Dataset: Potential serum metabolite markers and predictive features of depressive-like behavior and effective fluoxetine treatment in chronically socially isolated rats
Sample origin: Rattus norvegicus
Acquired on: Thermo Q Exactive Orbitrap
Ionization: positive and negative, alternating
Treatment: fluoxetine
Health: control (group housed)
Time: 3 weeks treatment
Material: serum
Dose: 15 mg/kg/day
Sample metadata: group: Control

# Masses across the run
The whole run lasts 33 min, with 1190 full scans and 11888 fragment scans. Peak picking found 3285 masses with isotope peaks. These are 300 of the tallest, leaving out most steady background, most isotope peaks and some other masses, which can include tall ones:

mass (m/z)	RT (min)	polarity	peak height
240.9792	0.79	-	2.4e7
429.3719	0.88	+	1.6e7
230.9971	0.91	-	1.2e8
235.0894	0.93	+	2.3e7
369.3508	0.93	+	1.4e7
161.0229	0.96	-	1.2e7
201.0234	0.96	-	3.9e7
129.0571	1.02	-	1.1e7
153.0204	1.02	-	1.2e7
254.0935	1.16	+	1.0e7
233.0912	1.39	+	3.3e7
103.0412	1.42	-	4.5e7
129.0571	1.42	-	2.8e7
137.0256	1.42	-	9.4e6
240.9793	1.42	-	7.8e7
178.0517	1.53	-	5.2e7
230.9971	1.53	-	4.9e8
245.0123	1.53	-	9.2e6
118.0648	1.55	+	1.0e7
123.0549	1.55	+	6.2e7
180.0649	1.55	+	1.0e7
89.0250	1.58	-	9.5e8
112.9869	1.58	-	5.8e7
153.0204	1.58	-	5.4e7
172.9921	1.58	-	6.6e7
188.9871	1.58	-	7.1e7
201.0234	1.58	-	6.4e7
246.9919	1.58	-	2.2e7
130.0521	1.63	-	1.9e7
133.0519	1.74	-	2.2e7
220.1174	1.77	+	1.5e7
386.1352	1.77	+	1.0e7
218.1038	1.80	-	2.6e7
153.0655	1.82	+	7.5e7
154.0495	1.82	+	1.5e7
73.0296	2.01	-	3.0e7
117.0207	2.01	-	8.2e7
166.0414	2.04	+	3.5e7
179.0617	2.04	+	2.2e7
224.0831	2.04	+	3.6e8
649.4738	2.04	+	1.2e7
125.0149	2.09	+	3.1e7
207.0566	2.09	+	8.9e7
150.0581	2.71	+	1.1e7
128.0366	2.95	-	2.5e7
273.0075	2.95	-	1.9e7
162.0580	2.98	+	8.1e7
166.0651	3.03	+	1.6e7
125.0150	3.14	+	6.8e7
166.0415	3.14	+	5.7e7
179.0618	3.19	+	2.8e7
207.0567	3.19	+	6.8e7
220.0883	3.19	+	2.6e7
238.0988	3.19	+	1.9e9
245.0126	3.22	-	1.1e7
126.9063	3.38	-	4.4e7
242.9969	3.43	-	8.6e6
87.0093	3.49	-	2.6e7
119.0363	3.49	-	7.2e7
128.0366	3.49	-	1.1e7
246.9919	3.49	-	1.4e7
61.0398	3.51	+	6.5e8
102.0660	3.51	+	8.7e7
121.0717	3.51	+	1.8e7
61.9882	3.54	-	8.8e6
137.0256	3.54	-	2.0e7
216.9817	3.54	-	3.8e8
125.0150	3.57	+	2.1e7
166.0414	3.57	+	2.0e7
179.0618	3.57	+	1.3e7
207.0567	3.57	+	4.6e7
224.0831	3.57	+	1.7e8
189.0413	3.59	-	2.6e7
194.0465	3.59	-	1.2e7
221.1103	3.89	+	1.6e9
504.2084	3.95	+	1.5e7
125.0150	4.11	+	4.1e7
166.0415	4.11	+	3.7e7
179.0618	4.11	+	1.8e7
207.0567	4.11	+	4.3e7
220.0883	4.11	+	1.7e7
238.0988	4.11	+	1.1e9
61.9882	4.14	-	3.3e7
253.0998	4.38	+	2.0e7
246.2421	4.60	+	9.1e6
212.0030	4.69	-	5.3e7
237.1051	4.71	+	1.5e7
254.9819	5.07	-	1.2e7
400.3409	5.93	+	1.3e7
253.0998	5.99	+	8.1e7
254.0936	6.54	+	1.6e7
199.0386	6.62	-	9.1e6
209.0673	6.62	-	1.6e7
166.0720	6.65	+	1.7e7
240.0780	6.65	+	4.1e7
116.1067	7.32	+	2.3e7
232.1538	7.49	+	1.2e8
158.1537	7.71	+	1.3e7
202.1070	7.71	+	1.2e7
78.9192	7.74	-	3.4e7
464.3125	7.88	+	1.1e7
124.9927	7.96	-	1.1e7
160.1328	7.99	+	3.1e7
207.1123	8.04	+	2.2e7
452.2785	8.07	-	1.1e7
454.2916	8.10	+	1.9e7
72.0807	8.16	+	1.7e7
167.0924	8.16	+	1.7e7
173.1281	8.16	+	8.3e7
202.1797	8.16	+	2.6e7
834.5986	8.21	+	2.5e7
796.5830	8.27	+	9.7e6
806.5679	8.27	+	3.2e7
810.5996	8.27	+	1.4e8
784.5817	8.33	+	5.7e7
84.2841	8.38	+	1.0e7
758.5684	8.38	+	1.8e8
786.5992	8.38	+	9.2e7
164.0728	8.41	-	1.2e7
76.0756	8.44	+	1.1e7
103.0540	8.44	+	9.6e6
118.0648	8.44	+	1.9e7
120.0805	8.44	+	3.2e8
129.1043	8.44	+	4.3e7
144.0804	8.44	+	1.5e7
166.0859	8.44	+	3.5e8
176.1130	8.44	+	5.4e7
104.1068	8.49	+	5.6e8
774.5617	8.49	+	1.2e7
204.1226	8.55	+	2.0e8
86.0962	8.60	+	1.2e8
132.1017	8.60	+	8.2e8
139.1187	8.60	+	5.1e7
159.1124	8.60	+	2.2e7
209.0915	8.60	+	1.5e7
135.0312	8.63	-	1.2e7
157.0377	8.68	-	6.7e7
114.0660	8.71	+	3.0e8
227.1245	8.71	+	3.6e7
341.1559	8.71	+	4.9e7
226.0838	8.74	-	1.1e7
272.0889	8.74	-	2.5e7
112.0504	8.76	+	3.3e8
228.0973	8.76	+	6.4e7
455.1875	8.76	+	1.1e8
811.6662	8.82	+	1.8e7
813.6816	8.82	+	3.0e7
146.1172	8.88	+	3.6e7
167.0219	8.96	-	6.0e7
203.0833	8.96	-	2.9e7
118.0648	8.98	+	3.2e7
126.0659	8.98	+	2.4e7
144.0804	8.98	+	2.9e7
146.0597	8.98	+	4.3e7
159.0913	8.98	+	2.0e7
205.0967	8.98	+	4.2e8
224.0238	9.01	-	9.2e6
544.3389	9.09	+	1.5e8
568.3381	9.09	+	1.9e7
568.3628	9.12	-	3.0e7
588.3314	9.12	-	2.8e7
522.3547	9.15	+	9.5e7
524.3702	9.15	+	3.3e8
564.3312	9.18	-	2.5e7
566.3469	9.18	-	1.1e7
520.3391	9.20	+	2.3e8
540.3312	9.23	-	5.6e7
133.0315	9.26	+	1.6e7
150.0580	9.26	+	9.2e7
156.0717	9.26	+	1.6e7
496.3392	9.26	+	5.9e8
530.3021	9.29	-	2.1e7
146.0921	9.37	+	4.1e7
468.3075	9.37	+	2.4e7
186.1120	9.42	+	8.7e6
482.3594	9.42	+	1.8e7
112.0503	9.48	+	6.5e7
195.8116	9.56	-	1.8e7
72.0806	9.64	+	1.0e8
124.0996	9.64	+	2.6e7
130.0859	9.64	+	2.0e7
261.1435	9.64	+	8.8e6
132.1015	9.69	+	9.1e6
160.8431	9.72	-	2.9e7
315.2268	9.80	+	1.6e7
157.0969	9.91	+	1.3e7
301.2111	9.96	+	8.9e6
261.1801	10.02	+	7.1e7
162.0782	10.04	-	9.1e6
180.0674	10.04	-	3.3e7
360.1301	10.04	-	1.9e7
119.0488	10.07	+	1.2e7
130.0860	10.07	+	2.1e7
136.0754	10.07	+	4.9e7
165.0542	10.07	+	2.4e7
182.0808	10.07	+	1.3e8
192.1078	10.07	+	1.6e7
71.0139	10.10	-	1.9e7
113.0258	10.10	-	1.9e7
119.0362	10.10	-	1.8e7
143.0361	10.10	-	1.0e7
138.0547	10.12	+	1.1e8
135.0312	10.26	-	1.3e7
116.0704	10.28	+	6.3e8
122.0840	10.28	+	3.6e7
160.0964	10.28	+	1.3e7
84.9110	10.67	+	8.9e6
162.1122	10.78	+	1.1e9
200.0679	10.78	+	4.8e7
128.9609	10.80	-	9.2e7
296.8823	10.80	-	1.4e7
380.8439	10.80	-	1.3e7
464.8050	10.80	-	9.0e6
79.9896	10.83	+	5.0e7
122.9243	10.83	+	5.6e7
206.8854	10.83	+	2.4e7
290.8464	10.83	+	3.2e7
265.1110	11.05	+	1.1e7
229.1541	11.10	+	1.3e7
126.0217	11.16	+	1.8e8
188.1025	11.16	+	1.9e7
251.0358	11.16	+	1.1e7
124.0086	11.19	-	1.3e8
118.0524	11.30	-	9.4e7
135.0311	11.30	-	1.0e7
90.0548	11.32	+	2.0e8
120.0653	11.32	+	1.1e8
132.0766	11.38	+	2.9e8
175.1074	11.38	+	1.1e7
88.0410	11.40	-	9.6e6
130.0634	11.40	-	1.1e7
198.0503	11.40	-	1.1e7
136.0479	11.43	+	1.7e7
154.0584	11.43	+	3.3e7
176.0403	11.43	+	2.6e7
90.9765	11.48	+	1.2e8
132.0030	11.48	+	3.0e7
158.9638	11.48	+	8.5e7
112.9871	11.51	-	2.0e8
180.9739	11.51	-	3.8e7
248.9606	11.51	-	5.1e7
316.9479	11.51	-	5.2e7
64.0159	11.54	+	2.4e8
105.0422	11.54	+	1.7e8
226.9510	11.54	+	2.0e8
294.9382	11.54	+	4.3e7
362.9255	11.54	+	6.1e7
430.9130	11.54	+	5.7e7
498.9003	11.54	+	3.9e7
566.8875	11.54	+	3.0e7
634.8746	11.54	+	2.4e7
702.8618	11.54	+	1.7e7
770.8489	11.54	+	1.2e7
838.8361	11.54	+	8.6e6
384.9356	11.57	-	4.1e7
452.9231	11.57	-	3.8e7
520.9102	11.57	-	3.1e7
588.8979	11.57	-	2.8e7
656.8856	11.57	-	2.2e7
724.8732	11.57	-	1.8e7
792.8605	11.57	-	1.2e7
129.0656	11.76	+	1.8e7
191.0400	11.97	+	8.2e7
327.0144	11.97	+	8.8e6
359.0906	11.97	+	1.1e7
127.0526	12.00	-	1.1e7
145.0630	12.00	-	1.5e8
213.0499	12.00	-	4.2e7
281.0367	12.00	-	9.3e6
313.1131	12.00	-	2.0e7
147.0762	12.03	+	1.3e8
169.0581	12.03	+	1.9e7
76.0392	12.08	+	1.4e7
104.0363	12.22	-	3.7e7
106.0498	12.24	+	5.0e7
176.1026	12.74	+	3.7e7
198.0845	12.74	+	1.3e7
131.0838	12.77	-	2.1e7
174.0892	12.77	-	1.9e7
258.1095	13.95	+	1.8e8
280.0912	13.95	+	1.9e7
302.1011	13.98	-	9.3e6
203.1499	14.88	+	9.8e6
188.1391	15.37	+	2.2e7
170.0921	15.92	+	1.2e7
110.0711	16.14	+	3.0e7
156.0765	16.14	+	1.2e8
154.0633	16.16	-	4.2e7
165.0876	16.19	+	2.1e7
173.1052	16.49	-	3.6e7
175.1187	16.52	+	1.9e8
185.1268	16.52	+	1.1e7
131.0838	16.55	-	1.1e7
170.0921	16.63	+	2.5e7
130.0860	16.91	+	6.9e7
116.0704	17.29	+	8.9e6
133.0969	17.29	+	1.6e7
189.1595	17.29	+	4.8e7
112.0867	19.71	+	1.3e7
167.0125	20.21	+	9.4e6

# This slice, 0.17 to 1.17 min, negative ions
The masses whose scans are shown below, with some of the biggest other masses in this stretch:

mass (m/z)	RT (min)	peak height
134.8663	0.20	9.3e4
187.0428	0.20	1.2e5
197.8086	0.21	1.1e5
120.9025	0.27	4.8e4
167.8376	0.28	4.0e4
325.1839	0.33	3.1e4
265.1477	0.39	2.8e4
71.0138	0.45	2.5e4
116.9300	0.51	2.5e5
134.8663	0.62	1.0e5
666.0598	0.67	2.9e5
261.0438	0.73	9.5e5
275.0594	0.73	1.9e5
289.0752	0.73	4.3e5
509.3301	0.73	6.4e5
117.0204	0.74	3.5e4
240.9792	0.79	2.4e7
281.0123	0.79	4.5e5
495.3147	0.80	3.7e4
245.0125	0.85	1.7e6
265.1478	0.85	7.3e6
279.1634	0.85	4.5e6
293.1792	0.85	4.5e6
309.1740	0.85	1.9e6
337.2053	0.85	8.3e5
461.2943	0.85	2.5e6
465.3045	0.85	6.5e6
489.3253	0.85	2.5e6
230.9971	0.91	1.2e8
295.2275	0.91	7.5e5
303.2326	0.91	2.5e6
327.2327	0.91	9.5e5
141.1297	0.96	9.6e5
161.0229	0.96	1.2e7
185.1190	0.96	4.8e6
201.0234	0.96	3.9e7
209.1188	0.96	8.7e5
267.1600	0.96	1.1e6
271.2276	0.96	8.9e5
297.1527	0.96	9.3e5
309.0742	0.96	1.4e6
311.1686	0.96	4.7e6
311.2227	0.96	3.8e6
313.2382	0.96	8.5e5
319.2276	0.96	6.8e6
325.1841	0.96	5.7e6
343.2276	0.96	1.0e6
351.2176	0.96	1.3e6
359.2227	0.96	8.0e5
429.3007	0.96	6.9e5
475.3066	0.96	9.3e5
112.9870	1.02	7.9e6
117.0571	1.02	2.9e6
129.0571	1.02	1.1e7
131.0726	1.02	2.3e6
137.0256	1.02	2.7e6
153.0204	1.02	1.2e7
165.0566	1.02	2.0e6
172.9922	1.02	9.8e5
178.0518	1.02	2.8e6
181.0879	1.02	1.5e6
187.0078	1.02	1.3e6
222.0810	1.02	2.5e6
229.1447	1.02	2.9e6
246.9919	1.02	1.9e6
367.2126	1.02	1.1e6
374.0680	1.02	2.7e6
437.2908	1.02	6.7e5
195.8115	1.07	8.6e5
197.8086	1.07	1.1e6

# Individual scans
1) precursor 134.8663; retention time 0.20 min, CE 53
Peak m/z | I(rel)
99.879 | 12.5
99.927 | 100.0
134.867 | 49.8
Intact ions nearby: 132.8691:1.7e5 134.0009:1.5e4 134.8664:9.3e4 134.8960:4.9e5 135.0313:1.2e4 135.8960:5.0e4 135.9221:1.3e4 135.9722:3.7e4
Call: Likely inorganic or metal-containing ion. This scan alone may not settle the call. Estimated probability 0.78. The spectrum may be mixed.

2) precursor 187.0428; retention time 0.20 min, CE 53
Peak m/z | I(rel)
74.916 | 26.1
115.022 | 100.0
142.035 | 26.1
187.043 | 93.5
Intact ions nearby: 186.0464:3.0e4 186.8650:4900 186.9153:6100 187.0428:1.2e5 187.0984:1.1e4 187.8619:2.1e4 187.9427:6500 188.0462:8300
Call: Best ion formula, uncertain: C8H11O3S-. Estimated probability 0.59.
Assigned peaks: 187.043 = precursor; 115.022 = C5H7OS- loss of C3H4O2

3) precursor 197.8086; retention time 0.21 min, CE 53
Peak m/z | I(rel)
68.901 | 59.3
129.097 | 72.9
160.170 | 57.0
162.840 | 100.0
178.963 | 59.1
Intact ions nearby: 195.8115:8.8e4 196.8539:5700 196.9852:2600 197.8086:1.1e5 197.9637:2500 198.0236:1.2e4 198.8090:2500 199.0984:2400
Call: Likely inorganic or metal-containing ion. Estimated probability 0.65.

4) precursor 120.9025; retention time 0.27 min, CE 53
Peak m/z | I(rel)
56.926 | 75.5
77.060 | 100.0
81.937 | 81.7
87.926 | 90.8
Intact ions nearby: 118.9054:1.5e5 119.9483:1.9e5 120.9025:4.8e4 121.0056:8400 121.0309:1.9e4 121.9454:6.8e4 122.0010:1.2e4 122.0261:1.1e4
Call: Likely inorganic or metal-containing ion. Estimated probability 0.65.

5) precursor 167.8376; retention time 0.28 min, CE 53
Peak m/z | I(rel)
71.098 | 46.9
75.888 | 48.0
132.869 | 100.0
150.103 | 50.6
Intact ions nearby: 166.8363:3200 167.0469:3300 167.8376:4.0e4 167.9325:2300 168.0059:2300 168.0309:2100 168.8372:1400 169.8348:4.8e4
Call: Likely inorganic or metal-containing ion. This scan alone may not settle the call. Estimated probability 0.78.

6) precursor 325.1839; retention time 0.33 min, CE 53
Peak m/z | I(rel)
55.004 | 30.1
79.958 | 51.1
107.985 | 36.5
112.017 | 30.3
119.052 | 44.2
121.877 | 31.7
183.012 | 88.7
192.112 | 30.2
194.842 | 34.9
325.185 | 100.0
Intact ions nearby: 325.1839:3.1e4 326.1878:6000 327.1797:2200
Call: Likely formula C18H30O3S ([M-H]-, ion C18H29O3S-). Estimated probability 0.72. Class: Benzene and substituted derivatives.
Possible structures for C18H30O3S [M-H]- (probability): 4-dodecan-3-ylbenzenesulfonic acid, CCCCCCCCCC(CC)c1ccc(S(=O)(=O)O)cc1 (0.17); 4-dodecan-4-ylbenzenesulfonic acid, CCCCCCCCC(CCC)c1ccc(S(=O)(=O)O)cc1 (0.07); 4-dodecan-6-ylbenzenesulfonic acid, CCCCCCC(CCCCC)c1ccc(S(=O)(=O)O)cc1 (0.06); something else (0.70)
Assigned peaks: 325.185 = precursor; 183.012 = C8H7O3S-; 119.052 = C8H7O-; 112.017 = C5H4O3-•

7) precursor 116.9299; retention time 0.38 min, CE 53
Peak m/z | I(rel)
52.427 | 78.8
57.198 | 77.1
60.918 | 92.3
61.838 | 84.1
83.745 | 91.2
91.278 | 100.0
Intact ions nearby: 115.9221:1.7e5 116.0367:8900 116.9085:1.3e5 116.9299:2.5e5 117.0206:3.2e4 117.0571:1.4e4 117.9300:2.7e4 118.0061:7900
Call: Likely inorganic or metal-containing ion. This scan alone may not settle the call. Estimated probability 0.75.

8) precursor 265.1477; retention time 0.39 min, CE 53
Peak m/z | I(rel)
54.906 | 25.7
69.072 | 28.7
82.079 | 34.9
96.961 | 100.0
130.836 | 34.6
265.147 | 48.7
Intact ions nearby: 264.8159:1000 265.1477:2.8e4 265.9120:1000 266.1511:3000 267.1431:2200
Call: Best ion formula, uncertain: C12H25O4S-. Estimated probability 0.52.
Assigned peaks: 265.147 = precursor; 96.961 = HO4S-; 69.072 = C5H9-

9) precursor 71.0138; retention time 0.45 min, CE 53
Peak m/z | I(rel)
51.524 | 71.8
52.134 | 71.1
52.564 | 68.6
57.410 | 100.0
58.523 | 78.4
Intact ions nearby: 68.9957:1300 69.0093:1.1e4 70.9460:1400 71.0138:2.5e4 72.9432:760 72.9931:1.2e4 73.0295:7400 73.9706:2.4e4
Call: Best ion formula, uncertain: C3H3O2-. Another ion of the same compound would help confirm this. Some main peaks are unassigned, so the spectrum may be mixed.

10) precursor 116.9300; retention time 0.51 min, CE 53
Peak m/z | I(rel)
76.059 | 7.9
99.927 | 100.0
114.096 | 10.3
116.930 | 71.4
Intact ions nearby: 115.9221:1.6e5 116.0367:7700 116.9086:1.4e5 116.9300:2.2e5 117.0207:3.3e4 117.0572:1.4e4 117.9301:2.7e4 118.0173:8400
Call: Likely inorganic or metal-containing ion. This scan alone may not settle the call. Estimated probability 0.78.

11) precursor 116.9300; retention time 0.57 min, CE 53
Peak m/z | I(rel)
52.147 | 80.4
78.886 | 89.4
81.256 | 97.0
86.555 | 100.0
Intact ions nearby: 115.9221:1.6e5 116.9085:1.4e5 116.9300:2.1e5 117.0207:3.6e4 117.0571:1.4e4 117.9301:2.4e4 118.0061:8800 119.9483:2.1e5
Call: Likely inorganic or metal-containing ion. This scan alone may not settle the call. Estimated probability 0.78.

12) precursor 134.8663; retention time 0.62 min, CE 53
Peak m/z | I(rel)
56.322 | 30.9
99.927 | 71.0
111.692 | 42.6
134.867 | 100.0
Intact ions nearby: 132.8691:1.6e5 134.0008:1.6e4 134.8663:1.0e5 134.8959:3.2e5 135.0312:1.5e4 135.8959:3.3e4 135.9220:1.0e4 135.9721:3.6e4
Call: Likely inorganic or metal-containing ion. This scan alone may not settle the call. Estimated probability 0.78. The spectrum may be mixed.

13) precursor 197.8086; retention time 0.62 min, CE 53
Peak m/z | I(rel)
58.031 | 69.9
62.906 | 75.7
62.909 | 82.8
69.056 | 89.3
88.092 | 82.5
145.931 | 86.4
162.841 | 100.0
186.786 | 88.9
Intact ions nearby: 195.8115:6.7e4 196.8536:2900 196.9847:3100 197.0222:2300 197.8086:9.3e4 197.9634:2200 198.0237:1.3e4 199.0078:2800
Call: Likely inorganic or metal-containing ion. Estimated probability 0.65.

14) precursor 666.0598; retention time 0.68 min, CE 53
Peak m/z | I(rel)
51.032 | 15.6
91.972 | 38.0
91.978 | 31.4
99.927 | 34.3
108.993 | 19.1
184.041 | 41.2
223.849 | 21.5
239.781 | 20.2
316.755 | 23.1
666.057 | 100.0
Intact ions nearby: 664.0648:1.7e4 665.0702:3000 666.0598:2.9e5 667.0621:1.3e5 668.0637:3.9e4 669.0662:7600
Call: Likely inorganic or metal-containing ion. Estimated probability 0.65.

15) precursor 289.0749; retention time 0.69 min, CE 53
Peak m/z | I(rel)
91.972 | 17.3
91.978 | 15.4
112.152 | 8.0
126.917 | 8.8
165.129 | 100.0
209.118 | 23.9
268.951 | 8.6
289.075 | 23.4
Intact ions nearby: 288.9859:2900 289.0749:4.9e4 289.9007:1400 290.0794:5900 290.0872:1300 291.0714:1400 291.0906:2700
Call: Best ion formula, uncertain: C12H17O6S-. This scan alone may not settle the call. Estimated probability 0.76.
Assigned peaks: 289.075 = precursor; 209.118 = C12H17O3- loss of SO3; 165.129 = C11H17O-

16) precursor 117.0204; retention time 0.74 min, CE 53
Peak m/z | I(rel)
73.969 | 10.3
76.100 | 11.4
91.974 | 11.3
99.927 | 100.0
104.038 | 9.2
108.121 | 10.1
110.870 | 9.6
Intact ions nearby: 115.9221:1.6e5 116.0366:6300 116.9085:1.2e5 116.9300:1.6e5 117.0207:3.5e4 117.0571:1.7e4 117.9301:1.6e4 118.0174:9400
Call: Likely inorganic or metal-containing ion. Estimated probability 0.65. The spectrum may be mixed.

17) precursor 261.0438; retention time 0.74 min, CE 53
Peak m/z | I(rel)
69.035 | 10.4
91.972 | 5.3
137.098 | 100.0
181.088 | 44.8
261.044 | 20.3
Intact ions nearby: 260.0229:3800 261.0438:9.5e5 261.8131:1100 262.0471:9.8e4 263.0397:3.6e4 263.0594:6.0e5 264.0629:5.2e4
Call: Best ion formula, uncertain: C10H13O6S-. Estimated probability 0.71.
Assigned peaks: 261.044 = precursor; 181.088 = C10H13O3- loss of SO3; 137.098 = C9H13O-; 69.035 = C4H5O-

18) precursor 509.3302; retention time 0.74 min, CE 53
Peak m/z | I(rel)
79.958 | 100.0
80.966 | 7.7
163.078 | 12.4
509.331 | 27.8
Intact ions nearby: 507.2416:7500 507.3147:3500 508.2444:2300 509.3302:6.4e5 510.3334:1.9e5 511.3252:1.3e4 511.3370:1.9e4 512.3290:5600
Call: Likely formula C29H50O5S ([M-H]-, ion C29H49O5S-). Estimated probability 0.87. Class: Prenol lipids.
Possible structures for C29H50O5S [M-H]- (probability): Cc1c(C)c2c(c(C)c1OS(=O)(=O)O)CCC(C)(CCCC(C)CCCC(C)CCCC(C)C)O2 (in silico) (0.21); something else (0.79)
Assigned peaks: 509.331 = precursor; 163.078 = C10H11O2-; 80.966 = HO3S-

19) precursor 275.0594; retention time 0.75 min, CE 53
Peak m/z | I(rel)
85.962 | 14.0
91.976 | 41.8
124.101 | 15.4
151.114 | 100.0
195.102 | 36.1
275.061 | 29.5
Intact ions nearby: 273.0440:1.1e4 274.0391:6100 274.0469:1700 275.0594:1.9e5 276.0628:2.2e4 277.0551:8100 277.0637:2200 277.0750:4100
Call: Best ion formula, uncertain: C11H15O6S-. This scan alone may not settle the call. Some main peaks are unassigned, so the spectrum may be mixed.

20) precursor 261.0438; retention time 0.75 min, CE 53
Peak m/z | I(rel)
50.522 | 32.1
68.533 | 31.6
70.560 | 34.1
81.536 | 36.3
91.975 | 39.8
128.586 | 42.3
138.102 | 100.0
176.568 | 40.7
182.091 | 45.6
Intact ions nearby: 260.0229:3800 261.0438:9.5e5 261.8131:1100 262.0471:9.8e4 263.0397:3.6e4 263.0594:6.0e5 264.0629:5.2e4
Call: Best ion formula, uncertain: C10H13O6S-. This scan alone may not settle the call. Some main peaks are unassigned, so the spectrum may be mixed.

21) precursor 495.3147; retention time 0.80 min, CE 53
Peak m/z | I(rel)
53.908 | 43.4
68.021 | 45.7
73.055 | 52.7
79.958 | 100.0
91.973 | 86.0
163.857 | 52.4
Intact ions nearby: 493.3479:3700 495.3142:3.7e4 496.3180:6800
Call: The ion is C28H47O5S-. This scan alone may not settle the call. Some main peaks are unassigned, so the spectrum may be mixed.

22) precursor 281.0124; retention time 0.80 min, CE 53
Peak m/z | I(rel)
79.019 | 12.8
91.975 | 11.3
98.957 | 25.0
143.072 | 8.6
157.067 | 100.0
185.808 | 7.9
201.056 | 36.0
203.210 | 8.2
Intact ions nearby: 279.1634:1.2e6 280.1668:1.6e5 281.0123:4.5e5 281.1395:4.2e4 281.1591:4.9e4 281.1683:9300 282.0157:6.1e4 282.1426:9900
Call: Losses from the precursor: SO3 to 201.056.

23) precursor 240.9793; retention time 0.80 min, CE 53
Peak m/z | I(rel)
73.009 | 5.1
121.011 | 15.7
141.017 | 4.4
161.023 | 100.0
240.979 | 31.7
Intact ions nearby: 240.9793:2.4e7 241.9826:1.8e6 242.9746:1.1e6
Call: Likely formula C7H5F3O4S ([M-H]-, ion C7H4F3O4S-). Estimated probability 0.72. Class: Organic sulfuric acids and derivatives.
Assigned peaks: 240.979 = precursor; 161.023 = C7H4F3O- loss of SO3; 121.011 = C4H3F2O2-

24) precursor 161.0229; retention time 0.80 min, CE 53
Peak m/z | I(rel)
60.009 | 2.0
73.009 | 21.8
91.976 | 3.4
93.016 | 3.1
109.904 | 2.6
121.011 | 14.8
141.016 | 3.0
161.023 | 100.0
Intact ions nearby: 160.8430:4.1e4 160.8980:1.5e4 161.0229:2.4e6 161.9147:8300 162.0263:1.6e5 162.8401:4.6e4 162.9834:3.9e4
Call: Likely formula C7H5F3O ([M-H]-, ion C7H4F3O-). Estimated probability 0.90.
Possible structures for C7H5F3O [M-H]- (probability): 4-Trifluoromethylphenol, Oc1ccc(C(F)(F)F)cc1 (0.32); 3-(Trifluoromethyl)phenol, Oc1cccc(C(F)(F)F)c1 (0.14); 2-(trifluoromethyl)phenol, Oc1ccccc1C(F)(F)F (0.11); something else (0.43)
Assigned peaks: 161.023 = precursor; 141.016 = C7H3F2O- loss of HF

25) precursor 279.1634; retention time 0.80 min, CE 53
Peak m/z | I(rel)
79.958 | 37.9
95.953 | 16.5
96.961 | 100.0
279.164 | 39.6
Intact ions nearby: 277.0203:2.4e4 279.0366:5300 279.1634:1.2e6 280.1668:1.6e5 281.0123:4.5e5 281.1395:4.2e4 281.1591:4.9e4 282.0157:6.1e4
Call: Reads as calcium adduct ion (CaC15H27O2-). Estimated probability 0.83.

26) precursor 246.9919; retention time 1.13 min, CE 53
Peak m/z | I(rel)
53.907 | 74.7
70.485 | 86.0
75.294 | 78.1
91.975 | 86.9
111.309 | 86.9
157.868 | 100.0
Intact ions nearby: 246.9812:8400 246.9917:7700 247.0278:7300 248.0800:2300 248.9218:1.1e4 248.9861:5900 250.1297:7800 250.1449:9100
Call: Best ion formula, uncertain: C8H7O7S-. This scan alone may not settle the call. Some main peaks are unassigned, so the spectrum may be mixed. The spectrum may be mixed.

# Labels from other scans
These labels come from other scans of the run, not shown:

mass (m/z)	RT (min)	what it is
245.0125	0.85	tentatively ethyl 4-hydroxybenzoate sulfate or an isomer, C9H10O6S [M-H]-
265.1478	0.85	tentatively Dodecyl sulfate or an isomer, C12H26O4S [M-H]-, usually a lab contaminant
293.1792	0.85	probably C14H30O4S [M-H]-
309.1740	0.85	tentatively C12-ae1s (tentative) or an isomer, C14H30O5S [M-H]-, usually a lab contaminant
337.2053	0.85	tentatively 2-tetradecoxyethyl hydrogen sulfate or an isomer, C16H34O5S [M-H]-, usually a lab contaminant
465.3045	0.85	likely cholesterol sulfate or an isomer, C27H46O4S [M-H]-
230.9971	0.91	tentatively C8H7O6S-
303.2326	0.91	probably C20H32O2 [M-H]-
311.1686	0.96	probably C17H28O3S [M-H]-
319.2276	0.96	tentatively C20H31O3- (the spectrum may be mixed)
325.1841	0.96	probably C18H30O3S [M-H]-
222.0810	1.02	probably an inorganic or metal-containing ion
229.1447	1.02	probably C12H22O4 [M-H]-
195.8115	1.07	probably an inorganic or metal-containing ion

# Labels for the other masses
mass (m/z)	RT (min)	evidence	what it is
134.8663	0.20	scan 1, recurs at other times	probably an inorganic or metal-containing ion (perhaps background, or a peak's tail)
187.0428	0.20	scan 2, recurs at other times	tentatively C8H11O3S- (perhaps background, or a peak's tail)
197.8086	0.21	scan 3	probably an inorganic or metal-containing ion
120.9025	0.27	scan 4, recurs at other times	probably an inorganic or metal-containing ion (perhaps background, or a peak's tail)
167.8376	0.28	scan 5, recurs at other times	probably an inorganic or metal-containing ion (perhaps background, or a peak's tail)
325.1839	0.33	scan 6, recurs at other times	probably C18H30O3S [M-H]- (perhaps background, or a peak's tail)
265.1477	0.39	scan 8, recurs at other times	tentatively C12H25O4S- (perhaps background, or a peak's tail)
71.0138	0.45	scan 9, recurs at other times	tentatively C3H3O2- (the spectrum may be mixed) (perhaps background, or a peak's tail)
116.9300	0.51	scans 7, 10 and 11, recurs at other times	probably an inorganic or metal-containing ion (perhaps background, or a peak's tail)
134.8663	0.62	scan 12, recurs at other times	probably an inorganic or metal-containing ion (perhaps background, or a peak's tail)
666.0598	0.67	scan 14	probably an inorganic or metal-containing ion
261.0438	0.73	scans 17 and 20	tentatively C10H13O6S-
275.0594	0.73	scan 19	tentatively C11H15O6S- (the spectrum may be mixed)
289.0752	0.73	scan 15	tentatively C12H17O6S-
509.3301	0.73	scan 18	probably C29H50O5S [M-H]-
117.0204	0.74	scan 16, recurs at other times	probably an inorganic or metal-containing ion (perhaps background, or a peak's tail)
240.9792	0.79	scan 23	probably C7H5F3O4S [M-H]-
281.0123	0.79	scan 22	not assigned
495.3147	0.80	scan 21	probably C28H47O5S- (the spectrum may be mixed)
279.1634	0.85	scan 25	probably a calcium adduct ion
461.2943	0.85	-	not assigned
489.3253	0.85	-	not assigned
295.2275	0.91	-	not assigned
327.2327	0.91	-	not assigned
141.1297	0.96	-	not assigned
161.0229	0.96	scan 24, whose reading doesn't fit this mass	not assigned
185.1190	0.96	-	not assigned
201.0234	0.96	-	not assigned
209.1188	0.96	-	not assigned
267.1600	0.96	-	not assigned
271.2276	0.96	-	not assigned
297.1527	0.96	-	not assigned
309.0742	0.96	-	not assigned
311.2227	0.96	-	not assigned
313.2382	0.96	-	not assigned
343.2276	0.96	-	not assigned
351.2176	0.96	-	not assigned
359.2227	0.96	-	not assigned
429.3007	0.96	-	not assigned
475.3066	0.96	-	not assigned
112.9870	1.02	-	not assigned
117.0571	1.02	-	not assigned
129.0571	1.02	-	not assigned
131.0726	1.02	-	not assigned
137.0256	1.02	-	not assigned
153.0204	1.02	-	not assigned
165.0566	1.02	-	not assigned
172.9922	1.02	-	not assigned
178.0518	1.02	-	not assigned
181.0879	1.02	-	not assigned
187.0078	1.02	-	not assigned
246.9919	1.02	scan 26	tentatively C8H7O7S- (the spectrum may be mixed)
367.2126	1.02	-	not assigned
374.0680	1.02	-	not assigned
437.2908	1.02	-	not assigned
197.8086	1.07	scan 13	probably an inorganic or metal-containing ion